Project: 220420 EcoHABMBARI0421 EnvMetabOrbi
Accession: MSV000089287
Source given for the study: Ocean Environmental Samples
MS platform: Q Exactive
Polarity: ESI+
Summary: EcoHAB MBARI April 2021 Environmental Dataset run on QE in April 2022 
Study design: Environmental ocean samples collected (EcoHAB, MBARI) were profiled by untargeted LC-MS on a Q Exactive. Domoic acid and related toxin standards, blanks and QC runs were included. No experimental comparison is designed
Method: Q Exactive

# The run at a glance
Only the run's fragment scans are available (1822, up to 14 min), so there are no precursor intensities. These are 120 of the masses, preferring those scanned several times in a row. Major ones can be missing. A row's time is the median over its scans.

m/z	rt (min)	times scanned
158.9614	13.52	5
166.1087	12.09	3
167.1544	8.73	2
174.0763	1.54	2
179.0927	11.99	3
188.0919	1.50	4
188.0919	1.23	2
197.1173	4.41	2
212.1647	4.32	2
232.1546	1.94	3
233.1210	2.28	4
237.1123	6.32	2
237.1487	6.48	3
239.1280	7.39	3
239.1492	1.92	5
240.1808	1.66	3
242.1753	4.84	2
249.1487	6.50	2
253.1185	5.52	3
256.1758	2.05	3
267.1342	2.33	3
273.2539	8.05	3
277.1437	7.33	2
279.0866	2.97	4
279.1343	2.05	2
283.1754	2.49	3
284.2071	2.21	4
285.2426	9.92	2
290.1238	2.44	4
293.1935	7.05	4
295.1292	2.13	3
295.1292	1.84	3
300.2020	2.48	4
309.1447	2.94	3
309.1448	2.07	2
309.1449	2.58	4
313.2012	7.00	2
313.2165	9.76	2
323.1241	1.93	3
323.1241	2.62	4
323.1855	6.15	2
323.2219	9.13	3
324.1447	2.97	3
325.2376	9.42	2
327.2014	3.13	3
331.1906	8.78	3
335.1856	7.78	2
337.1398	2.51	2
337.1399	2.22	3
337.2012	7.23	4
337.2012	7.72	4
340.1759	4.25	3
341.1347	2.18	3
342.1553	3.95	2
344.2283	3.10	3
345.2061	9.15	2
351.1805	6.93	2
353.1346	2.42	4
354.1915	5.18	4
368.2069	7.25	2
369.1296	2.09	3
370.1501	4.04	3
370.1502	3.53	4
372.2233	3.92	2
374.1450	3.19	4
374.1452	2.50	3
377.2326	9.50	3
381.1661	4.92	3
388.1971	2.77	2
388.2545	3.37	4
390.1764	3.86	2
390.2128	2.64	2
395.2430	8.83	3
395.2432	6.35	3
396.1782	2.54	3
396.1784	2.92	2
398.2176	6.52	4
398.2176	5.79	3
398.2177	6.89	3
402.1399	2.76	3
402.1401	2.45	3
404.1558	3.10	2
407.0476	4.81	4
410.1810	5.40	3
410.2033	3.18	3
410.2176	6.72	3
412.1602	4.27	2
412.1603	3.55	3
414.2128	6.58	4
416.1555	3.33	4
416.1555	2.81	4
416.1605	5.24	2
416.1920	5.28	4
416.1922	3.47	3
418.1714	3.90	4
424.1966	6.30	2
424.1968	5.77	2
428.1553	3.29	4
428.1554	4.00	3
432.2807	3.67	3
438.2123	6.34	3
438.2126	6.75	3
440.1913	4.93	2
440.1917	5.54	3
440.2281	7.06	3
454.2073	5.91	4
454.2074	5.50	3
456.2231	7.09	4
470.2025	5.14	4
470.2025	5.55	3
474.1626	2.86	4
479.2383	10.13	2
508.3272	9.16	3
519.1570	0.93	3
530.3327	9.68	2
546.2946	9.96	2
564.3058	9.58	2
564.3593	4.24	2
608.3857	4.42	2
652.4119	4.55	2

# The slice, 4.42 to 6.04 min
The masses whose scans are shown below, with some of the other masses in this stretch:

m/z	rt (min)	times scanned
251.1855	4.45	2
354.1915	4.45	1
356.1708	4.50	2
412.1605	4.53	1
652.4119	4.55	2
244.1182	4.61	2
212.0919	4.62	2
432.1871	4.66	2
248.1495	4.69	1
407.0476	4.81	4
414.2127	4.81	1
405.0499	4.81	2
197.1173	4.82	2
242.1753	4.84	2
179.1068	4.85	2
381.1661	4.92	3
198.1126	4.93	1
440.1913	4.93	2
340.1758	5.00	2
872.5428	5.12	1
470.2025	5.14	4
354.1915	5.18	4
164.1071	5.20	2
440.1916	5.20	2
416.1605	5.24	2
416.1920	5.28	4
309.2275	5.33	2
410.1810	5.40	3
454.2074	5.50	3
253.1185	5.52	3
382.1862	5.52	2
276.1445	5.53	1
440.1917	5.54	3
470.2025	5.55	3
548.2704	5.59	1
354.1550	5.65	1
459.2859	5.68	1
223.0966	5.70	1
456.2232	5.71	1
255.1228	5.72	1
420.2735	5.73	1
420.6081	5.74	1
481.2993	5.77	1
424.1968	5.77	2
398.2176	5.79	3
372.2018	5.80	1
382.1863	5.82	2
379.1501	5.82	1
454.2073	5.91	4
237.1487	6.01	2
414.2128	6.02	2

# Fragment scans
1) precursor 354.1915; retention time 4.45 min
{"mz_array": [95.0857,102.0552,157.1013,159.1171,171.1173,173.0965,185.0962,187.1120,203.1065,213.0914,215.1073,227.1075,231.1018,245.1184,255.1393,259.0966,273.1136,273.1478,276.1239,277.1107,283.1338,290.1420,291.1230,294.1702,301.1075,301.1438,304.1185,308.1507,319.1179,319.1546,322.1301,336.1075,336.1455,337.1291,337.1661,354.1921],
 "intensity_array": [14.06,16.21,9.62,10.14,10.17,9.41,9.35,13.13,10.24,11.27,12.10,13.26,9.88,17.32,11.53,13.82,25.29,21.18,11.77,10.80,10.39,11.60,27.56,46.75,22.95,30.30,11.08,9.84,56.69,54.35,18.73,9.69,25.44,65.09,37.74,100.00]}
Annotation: Composition C18H28NO6+; not identified further. Confidence 0.97.
Peak formulas, by exact mass: 95.0857 C7H11+ | 157.1013 C12H13+ | 159.1171 C12H15+ | 171.1173 C13H15+ | 173.0965 C12H13O+ | 185.0962 C13H13O+ | 187.1120 C13H15O+ | 203.1065 C13H15O2+ | 227.1075 C15H15O2+ | 245.1184 C15H17O3+ | 259.0966 C15H15O4+ | 276.1239 C15H18NO4+ | 283.1338 C18H19O3+ | 291.1230 C16H19O5+ | 294.1702 C16H24NO4+ (C2H4O2 lost) | 301.1438 C18H21O4+ (2 H2O + NH3 lost) | 308.1507 C16H22NO5+ (C2H6O lost) | 319.1546 C18H23O5+ (H2O + NH3 lost) | 337.1661 C18H25O6+ (NH3 lost) | 354.1921 C18H28NO6+ (precursor)

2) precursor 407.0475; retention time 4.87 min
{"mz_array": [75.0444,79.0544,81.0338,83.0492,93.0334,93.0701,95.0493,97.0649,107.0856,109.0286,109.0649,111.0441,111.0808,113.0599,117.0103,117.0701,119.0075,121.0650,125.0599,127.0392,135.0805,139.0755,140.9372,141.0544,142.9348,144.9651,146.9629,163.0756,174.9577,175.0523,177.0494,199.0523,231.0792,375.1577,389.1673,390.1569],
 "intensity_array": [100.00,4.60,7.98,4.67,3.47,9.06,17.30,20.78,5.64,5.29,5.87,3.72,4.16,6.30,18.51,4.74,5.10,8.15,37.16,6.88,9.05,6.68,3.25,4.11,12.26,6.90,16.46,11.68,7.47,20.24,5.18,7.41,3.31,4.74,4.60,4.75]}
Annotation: By mass alone: 135.0805 C9H11O+, 127.0392 C6H7O3+, 125.0599 C7H9O2+, 121.0650 C8H9O+, 113.0599 C6H9O2+, 109.0649 C7H9O+, 109.0286 C6H5O2+, 107.0856 C8H11+, 97.0649 C6H9O+, 95.0493 C6H7O+, 93.0701 C7H9+, 81.0338 C5H5O+, 75.0444 C3H7O2+.

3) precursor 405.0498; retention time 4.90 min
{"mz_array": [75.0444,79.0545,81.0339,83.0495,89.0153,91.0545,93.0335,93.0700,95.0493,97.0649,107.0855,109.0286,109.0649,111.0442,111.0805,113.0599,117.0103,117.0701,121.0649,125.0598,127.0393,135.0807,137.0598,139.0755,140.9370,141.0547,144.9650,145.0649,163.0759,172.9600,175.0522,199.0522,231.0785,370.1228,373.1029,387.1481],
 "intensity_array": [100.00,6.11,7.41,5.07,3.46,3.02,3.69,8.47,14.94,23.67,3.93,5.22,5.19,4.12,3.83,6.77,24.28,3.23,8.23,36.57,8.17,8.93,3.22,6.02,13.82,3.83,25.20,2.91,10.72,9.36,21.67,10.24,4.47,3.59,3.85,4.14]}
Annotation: By mass alone: 135.0807 C9H11O+, 127.0393 C6H7O3+, 125.0598 C7H9O2+, 121.0649 C8H9O+, 113.0599 C6H9O2+, 109.0649 C7H9O+, 109.0286 C6H5O2+, 97.0649 C6H9O+, 95.0493 C6H7O+, 93.0700 C7H9+, 83.0495 C5H7O+, 81.0339 C5H5O+, 79.0545 C6H7+, 75.0444 C3H7O2+.

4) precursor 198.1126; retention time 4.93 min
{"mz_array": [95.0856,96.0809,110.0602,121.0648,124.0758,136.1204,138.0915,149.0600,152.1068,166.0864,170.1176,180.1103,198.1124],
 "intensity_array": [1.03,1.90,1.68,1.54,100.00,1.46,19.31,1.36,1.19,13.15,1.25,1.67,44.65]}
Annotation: Ion C10H16NO3+, likely [M+H]+ of C10H15NO3; structure open. Confidence 0.73.
Peak formulas, by exact mass: 124.0758 C7H10NO+ (C3H6O2 lost) | 138.0915 C8H12NO+ (C2H4O2 lost) | 166.0864 C9H12NO2+ (CH4O lost) | 198.1124 C10H16NO3+ (precursor)

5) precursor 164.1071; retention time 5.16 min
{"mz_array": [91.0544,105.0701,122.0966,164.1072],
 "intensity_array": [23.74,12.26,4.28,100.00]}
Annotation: Ion C10H14NO+, likely [M+H]+ of C10H13NO; structure open. Confidence 0.97. Class: Benzene and substituted derivatives.
Peak formulas, by exact mass: 91.0544 C7H7+ (C3H7NO lost) | 105.0701 C8H9+ (C2H5NO lost) | 122.0966 C8H12N+ (C2H2O lost) | 164.1072 C10H14NO+ (precursor)

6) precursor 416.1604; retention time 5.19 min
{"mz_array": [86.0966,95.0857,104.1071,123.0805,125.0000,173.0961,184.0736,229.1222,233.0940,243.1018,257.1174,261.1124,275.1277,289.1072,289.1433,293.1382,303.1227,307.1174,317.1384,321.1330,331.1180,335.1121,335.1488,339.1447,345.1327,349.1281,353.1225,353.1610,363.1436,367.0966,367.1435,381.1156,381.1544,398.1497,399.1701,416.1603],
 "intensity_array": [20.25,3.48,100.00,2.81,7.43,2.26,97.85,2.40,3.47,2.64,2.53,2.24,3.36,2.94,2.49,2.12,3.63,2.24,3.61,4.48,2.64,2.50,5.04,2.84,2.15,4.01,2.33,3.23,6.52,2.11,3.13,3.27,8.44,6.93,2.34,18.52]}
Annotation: By mass alone: 104.1071 C5H14NO+, 86.0966 C5H12N+. Possible markers: 104.1071 (choline).

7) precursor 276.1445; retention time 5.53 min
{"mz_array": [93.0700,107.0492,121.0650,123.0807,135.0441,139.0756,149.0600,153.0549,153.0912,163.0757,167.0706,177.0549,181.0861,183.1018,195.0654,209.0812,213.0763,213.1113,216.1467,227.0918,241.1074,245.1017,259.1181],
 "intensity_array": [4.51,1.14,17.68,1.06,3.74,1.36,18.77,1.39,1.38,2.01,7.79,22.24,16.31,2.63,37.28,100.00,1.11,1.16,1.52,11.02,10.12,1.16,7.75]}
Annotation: Ion C12H22NO6+, likely [M+NH4]+ of C12H18O6; structure open. Confidence 1.00.
Peak formulas, by exact mass: 93.0700 C7H9+ | 121.0650 C8H9O+ | 149.0600 C9H9O2+ | 167.0706 C9H11O3+ | 177.0549 C10H9O3+ | 181.0861 C10H13O3+ | 195.0654 C10H11O4+ | 209.0812 C11H13O4+ | 227.0918 C11H15O5+ | 241.1074 C12H17O5+ (H2O + NH3 lost) | 259.1181 C12H19O6+ (NH3 lost)

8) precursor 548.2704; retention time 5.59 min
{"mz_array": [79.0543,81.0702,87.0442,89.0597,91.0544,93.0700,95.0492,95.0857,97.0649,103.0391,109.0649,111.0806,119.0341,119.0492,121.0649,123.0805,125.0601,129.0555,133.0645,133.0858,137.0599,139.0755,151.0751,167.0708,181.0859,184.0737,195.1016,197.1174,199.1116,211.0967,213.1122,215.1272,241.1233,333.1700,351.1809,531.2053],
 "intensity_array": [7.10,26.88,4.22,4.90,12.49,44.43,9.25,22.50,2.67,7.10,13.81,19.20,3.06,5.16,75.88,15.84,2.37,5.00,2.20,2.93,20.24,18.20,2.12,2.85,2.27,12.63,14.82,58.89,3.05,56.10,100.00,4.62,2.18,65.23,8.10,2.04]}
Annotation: Ion C25H42NO12+, likely [M+NH4]+ of C25H38O12; structure open. Confidence 0.97.
Peak formulas, by exact mass: 79.0543 C6H7+ | 81.0702 C6H9+ | 87.0442 C4H7O2+ | 89.0597 C4H9O2+ | 91.0544 C7H7+ | 93.0700 C7H9+ | 95.0492 C6H7O+ | 95.0857 C7H11+ | 103.0391 C4H7O3+ | 109.0649 C7H9O+ | 111.0806 C7H11O+ | 119.0492 C8H7O+ | 121.0649 C8H9O+ | 123.0805 C8H11O+ | 129.0555 C6H9O3+ | 137.0599 C8H9O2+ | 139.0755 C8H11O2+ | 195.1016 C11H15O3+ | 197.1174 C11H17O3+ | 211.0967 C11H15O4+ | 213.1122 C11H17O4+ | 215.1272 C11H19O4+ | 351.1809 C19H27O6+

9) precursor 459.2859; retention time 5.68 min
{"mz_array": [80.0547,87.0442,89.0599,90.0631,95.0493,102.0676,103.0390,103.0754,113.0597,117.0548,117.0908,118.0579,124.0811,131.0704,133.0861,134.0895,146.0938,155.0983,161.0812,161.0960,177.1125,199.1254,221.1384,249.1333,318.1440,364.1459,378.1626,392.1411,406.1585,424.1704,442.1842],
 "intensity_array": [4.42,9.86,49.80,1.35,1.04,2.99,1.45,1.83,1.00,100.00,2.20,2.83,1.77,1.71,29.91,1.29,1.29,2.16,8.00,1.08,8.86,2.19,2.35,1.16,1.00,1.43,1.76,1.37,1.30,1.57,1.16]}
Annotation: Formula candidates: C24H44O6P+, score 0.20. By mass alone: 161.0812 C7H13O4+, 133.0861 C6H13O3+, 117.0548 C5H9O3+, 89.0599 C4H9O2+, 87.0442 C4H7O2+. Possible markers: 133.0861 (polyethylene glycol unit), 89.0599 (polyethylene glycol unit).

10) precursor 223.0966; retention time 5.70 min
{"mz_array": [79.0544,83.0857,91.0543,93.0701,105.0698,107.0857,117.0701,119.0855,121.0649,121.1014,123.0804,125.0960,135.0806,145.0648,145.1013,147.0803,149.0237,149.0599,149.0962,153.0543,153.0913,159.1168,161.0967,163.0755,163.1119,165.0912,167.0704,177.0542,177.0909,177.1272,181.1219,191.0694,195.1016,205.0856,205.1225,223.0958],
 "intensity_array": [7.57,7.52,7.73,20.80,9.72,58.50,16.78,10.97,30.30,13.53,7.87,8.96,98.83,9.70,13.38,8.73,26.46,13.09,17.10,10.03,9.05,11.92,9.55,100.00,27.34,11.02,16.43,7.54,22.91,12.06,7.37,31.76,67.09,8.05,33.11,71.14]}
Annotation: Composition C12H15O4+; not identified further. Confidence 1.00.
Peak formulas, by exact mass: 79.0544 C6H7+ | 83.0857 C6H11+ | 91.0543 C7H7+ | 93.0701 C7H9+ | 105.0698 C8H9+ | 107.0857 C8H11+ | 117.0701 C9H9+ | 119.0855 C9H11+ | 121.0649 C8H9O+ | 121.1014 C9H13+ | 123.0804 C8H11O+ | 125.0960 C8H13O+ (C4H2O3 lost) | 135.0806 C9H11O+ (C3H4O3 lost) | 145.0648 C10H9O+ (C2H6O3 lost) | 145.1013 C11H13+ (CH2O4 lost) | 147.0803 C10H11O+ (C2H4O3 lost) | 149.0237 C8H5O3+ (C4H10O lost) | 149.0599 C9H9O2+ (C3H6O2 lost) | 149.0962 C10H13O+ (C2H2O3 lost) | 153.0543 C8H9O3+ (C4H6O lost) | 153.0913 C9H13O2+ (C3H2O2 lost) | 161.0967 C11H13O+ (CH2O3 lost) | 163.0755 C10H11O2+ (C2H4O2 lost) | 165.0912 C10H13O2+ (C2H2O2 lost) | 167.0704 C9H11O3+ (C3H4O lost) | 177.0542 C10H9O3+ (C2H6O lost) | 177.0909 C11H13O2+ (CH2O2 lost) | 195.1016 C11H15O3+ (CO lost) | 205.0856 C12H13O3+ (H2O lost) | 223.0958 C12H15O4+ (precursor)

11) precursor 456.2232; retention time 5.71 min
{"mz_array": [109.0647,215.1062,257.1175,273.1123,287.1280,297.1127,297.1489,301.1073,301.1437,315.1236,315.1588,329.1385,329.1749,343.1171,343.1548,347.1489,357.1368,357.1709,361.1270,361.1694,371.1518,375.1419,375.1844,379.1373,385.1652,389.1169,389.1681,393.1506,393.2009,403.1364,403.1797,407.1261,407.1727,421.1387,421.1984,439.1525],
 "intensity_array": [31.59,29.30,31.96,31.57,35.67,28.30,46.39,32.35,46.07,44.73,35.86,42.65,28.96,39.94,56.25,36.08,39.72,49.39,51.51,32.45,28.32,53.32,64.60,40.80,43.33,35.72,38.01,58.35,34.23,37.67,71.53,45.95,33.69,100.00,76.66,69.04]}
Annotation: Best ion formula, uncertain: C22H34NO9+.

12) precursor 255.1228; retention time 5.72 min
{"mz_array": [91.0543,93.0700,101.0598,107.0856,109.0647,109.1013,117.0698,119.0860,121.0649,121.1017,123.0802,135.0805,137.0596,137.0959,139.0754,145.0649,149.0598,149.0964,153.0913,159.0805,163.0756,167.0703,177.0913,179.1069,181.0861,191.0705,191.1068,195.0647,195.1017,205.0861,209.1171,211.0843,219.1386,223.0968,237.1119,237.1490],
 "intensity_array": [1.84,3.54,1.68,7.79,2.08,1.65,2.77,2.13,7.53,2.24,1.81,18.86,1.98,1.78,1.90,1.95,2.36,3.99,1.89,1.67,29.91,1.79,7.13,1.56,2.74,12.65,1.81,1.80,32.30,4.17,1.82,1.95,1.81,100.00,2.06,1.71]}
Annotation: Composition C13H19O5+; not identified further. Confidence 1.00.
Peak formulas, by exact mass: 107.0856 C8H11+ | 121.0649 C8H9O+ | 135.0805 C9H11O+ | 163.0756 C10H11O2+ (C3H8O3 lost) | 177.0913 C11H13O2+ (C2H6O3 lost) | 191.0705 C11H11O3+ | 195.1017 C11H15O3+ (C2H4O2 lost) | 205.0861 C12H13O3+ | 223.0968 C12H15O4+ (CH4O lost)

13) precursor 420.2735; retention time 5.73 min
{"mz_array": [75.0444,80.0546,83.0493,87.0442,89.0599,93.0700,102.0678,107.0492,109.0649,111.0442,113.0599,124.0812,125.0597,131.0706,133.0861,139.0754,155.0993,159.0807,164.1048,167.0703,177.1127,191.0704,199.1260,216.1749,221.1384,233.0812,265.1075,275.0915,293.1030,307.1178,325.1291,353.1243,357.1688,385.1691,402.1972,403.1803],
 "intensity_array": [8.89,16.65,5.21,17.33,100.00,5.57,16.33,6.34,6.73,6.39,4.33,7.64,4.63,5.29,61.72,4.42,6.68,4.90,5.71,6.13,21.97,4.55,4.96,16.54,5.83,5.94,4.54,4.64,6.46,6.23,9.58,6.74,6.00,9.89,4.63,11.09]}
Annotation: Formula candidates: C24H38NO5+, score 0.12. By mass alone: 133.0861 C6H13O3+, 131.0706 C6H11O3+, 111.0442 C6H7O2+, 109.0649 C7H9O+, 107.0492 C7H7O+, 93.0700 C7H9+, 89.0599 C4H9O2+, 87.0442 C4H7O2+, 83.0493 C5H7O+, 75.0444 C3H7O2+. Possible markers: 133.0861 (polyethylene glycol unit), 89.0599 (polyethylene glycol unit).

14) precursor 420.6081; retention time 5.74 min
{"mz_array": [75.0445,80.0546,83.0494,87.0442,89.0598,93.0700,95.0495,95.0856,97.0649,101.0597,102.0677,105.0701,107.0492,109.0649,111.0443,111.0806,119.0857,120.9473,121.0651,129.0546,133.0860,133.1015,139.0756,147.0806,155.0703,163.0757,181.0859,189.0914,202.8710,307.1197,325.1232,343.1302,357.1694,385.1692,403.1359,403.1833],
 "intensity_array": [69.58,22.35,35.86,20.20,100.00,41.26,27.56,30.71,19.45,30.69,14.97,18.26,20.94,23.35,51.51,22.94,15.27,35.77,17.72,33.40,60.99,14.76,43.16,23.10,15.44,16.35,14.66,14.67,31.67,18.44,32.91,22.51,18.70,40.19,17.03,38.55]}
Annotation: By mass alone: 155.0703 C8H11O3+, 139.0756 C8H11O2+, 133.1015 C10H13+, 133.0860 C6H13O3+, 129.0546 C6H9O3+, 121.0651 C8H9O+, 119.0857 C9H11+, 111.0806 C7H11O+, 111.0443 C6H7O2+, 109.0649 C7H9O+, 107.0492 C7H7O+, 105.0701 C8H9+, 101.0597 C5H9O2+, 97.0649 C6H9O+, 95.0856 C7H11+, 95.0495 C6H7O+, 93.0700 C7H9+, 89.0598 C4H9O2+, 87.0442 C4H7O2+, 83.0494 C5H7O+, 75.0445 C3H7O2+. Possible markers: 133.0860 (polyethylene glycol unit), 89.0598 (polyethylene glycol unit).

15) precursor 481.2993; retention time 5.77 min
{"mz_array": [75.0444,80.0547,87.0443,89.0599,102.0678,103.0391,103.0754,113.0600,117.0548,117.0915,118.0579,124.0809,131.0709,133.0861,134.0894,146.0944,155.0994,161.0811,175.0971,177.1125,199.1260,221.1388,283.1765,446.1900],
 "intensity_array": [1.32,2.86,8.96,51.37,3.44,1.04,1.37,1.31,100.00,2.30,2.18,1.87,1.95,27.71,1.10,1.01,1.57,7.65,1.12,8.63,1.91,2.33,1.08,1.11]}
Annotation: Formula candidates: C23H45O10+, score 0.13. By mass alone: 161.0811 C7H13O4+, 133.0861 C6H13O3+, 117.0548 C5H9O3+, 89.0599 C4H9O2+, 87.0443 C4H7O2+. Possible markers: 133.0861 (polyethylene glycol unit), 89.0599 (polyethylene glycol unit).

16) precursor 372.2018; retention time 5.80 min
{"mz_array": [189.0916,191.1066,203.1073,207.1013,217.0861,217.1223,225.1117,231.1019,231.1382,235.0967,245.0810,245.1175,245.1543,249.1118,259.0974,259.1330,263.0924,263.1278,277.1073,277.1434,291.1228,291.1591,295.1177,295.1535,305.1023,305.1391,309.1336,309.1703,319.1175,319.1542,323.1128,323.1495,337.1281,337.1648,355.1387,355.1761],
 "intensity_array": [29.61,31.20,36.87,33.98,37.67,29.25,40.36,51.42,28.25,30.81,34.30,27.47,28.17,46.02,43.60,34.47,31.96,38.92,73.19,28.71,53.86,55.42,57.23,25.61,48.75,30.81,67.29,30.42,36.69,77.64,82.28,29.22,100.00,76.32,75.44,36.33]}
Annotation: Ion C18H30NO7+, likely [M+NH4]+ of C18H26O7; structure open. Confidence 0.94.
Peak formulas, by exact mass: 189.0916 C12H13O2+ | 191.1066 C12H15O2+ | 203.1073 C13H15O2+ | 207.1013 C12H15O3+ | 225.1117 C12H17O4+ | 231.1382 C15H19O2+ | 245.1175 C15H17O3+ | 245.1543 C16H21O2+ | 259.0974 C15H15O4+ | 259.1330 C16H19O3+ | 263.1278 C15H19O4+ | 277.1073 C15H17O5+ | 277.1434 C16H21O4+ | 291.1228 C16H19O5+ | 291.1591 C17H23O4+ | 295.1177 C15H19O6+ | 295.1535 C16H23O5+ (C2H7NO2 lost) | 305.1391 C17H21O5+ | 309.1336 C16H21O6+ | 309.1703 C17H25O5+ (CH5NO2 lost) | 319.1542 C18H23O5+ (2 H2O + NH3 lost) | 323.1495 C17H23O6+ | 337.1648 C18H25O6+ (H2O + NH3 lost) | 355.1761 C18H27O7+ (NH3 lost)

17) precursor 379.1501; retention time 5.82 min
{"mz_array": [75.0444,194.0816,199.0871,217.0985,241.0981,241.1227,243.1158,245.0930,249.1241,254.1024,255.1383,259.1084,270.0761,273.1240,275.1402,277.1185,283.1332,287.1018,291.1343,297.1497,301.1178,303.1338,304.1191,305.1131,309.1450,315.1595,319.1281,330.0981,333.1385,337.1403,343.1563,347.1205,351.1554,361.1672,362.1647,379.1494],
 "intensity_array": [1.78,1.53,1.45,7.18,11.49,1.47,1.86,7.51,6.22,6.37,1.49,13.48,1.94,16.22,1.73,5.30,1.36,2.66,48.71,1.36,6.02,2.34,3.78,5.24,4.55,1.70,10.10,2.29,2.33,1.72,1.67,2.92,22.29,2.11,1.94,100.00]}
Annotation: Best ion formula, uncertain: C18H23N2O7+. Confidence 0.89.
Peak formulas, by exact mass: 241.0981 C14H13N2O2+ | 245.0930 C13H13N2O3+ | 249.1241 C13H17N2O3+ | 254.1024 C12H16NO5+ | 259.1084 C14H15N2O3+ | 273.1240 C15H17N2O3+ | 277.1185 C14H17N2O4+ | 291.1343 C15H19N2O4+ (C3H4O3 lost) | 301.1178 C16H17N2O4+ (C2H6O3 lost) | 303.1338 C16H19N2O4+ (C2H4O3 lost) | 304.1191 C16H18NO5+ (C2H5NO2 lost) | 305.1131 C15H17N2O5+ (C3H6O2 lost) | 309.1450 C15H21N2O5+ (C3H2O2 lost) | 330.0981 C17H16NO6+ | 351.1554 C17H23N2O6+ (CO lost) | 379.1494 C18H23N2O7+ (precursor)

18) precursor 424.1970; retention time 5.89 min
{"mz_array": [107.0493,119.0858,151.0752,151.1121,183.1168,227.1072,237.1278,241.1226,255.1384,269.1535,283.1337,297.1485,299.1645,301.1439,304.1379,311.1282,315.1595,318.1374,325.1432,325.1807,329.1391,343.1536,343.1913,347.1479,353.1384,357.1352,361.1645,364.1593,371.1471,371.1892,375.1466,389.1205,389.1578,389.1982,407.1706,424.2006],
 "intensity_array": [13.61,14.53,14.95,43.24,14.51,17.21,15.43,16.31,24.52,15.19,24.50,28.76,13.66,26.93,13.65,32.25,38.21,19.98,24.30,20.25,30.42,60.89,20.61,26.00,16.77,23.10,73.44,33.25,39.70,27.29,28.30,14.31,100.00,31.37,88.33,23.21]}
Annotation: Ion C21H30NO8+, likely [M+NH4]+ of C21H26O8; structure open. Confidence 0.94.
Peak formulas, by exact mass: 107.0493 C7H7O+ | 119.0858 C9H11+ | 151.0752 C9H11O2+ | 151.1121 C10H15O+ | 183.1168 C14H15+ | 227.1072 C15H15O2+ | 241.1226 C16H17O2+ | 255.1384 C17H19O2+ | 269.1535 C18H21O2+ | 283.1337 C18H19O3+ | 297.1485 C19H21O3+ | 299.1645 C19H23O3+ | 301.1439 C18H21O4+ | 311.1282 C19H19O4+ | 315.1595 C19H23O4+ | 325.1432 C20H21O4+ | 329.1391 C19H21O5+ | 343.1536 C20H23O5+ | 353.1384 C21H21O5+ | 361.1645 C20H25O6+ (CH5NO2 lost) | 407.1706 C21H27O8+ (NH3 lost) | 424.2006 C21H30NO8+ (precursor)

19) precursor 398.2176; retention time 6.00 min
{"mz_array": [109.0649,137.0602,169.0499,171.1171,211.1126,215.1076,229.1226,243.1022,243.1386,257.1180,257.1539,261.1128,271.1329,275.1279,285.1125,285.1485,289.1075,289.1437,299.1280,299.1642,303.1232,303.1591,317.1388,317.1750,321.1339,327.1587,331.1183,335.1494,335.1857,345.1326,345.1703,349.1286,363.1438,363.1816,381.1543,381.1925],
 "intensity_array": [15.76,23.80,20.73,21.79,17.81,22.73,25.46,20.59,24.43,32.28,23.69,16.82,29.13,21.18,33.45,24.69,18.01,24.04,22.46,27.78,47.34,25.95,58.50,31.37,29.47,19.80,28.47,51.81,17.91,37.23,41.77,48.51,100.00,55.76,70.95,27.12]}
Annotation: Ion C20H32NO7+, likely [M+NH4]+ of C20H28O7; structure open. Confidence 0.97.
Peak formulas, by exact mass: 109.0649 C7H9O+ | 137.0602 C8H9O2+ | 169.0499 C8H9O4+ | 171.1171 C13H15+ | 211.1126 C15H15O+ | 215.1076 C14H15O2+ | 257.1539 C17H21O2+ | 271.1329 C17H19O3+ | 285.1125 C17H17O4+ | 285.1485 C18H21O3+ | 289.1437 C17H21O4+ | 299.1280 C18H19O4+ | 299.1642 C19H23O3+ | 303.1232 C17H19O5+ | 303.1591 C18H23O4+ | 317.1388 C18H21O5+ | 317.1750 C19H25O4+ | 321.1339 C17H21O6+ | 327.1587 C20H23O4+ | 335.1494 C18H23O6+ | 335.1857 C19H27O5+ (CH5NO2 lost) | 345.1703 C20H25O5+ (2 H2O + NH3 lost) | 363.1816 C20H27O6+ (H2O + NH3 lost) | 381.1925 C20H29O7+ (NH3 lost)

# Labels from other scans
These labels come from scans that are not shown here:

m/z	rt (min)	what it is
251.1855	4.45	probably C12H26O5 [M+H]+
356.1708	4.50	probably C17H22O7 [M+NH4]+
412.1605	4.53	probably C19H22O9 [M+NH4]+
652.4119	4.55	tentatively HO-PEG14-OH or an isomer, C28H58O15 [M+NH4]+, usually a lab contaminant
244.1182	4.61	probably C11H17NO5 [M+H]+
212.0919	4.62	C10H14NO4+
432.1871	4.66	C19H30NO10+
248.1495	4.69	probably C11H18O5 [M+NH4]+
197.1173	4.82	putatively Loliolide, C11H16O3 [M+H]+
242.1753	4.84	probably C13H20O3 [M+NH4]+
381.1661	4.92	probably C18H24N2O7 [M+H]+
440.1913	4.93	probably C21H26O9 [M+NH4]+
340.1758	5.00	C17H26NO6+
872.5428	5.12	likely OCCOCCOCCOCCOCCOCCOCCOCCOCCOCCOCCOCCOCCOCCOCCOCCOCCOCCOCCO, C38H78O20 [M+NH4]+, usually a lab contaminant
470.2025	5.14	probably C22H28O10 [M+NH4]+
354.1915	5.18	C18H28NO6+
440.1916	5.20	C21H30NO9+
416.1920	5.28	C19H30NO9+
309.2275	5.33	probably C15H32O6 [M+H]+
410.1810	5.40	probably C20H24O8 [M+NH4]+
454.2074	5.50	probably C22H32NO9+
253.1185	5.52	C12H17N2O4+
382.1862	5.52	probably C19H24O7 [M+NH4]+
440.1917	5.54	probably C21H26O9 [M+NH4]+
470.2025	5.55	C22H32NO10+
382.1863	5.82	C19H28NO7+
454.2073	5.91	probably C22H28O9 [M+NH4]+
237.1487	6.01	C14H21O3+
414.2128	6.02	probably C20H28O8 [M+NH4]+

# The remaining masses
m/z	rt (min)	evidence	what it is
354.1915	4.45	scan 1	C18H28NO6+
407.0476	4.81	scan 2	unknown
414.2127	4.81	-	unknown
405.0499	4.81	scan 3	unknown
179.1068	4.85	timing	probably [M+H-H2O]+ of the molecule that gives 197.1173 (putatively Loliolide)
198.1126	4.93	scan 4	probably C10H15NO3 [M+H]+
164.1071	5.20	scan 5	probably C10H13NO [M+H]+
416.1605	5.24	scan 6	unknown
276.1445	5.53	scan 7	probably C12H18O6 [M+NH4]+
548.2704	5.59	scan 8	probably C25H38O12 [M+NH4]+
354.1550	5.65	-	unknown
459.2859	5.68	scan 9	unknown
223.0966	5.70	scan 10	C12H15O4+
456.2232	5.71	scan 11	tentatively C22H34NO9+
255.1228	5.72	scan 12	C13H19O5+
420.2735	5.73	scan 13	unknown
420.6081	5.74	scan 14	unknown
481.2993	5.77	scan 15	unknown
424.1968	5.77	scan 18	probably C21H26O8 [M+NH4]+
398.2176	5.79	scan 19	probably C20H28O7 [M+NH4]+
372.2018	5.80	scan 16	probably C18H26O7 [M+NH4]+
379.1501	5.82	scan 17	tentatively C18H23N2O7+

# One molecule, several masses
- At 4.82 min, 2 masses probably come from one molecule, putatively Loliolide (C11H16O3): 197.1173 [M+H]+ and 179.1068 [M+H-H2O]+.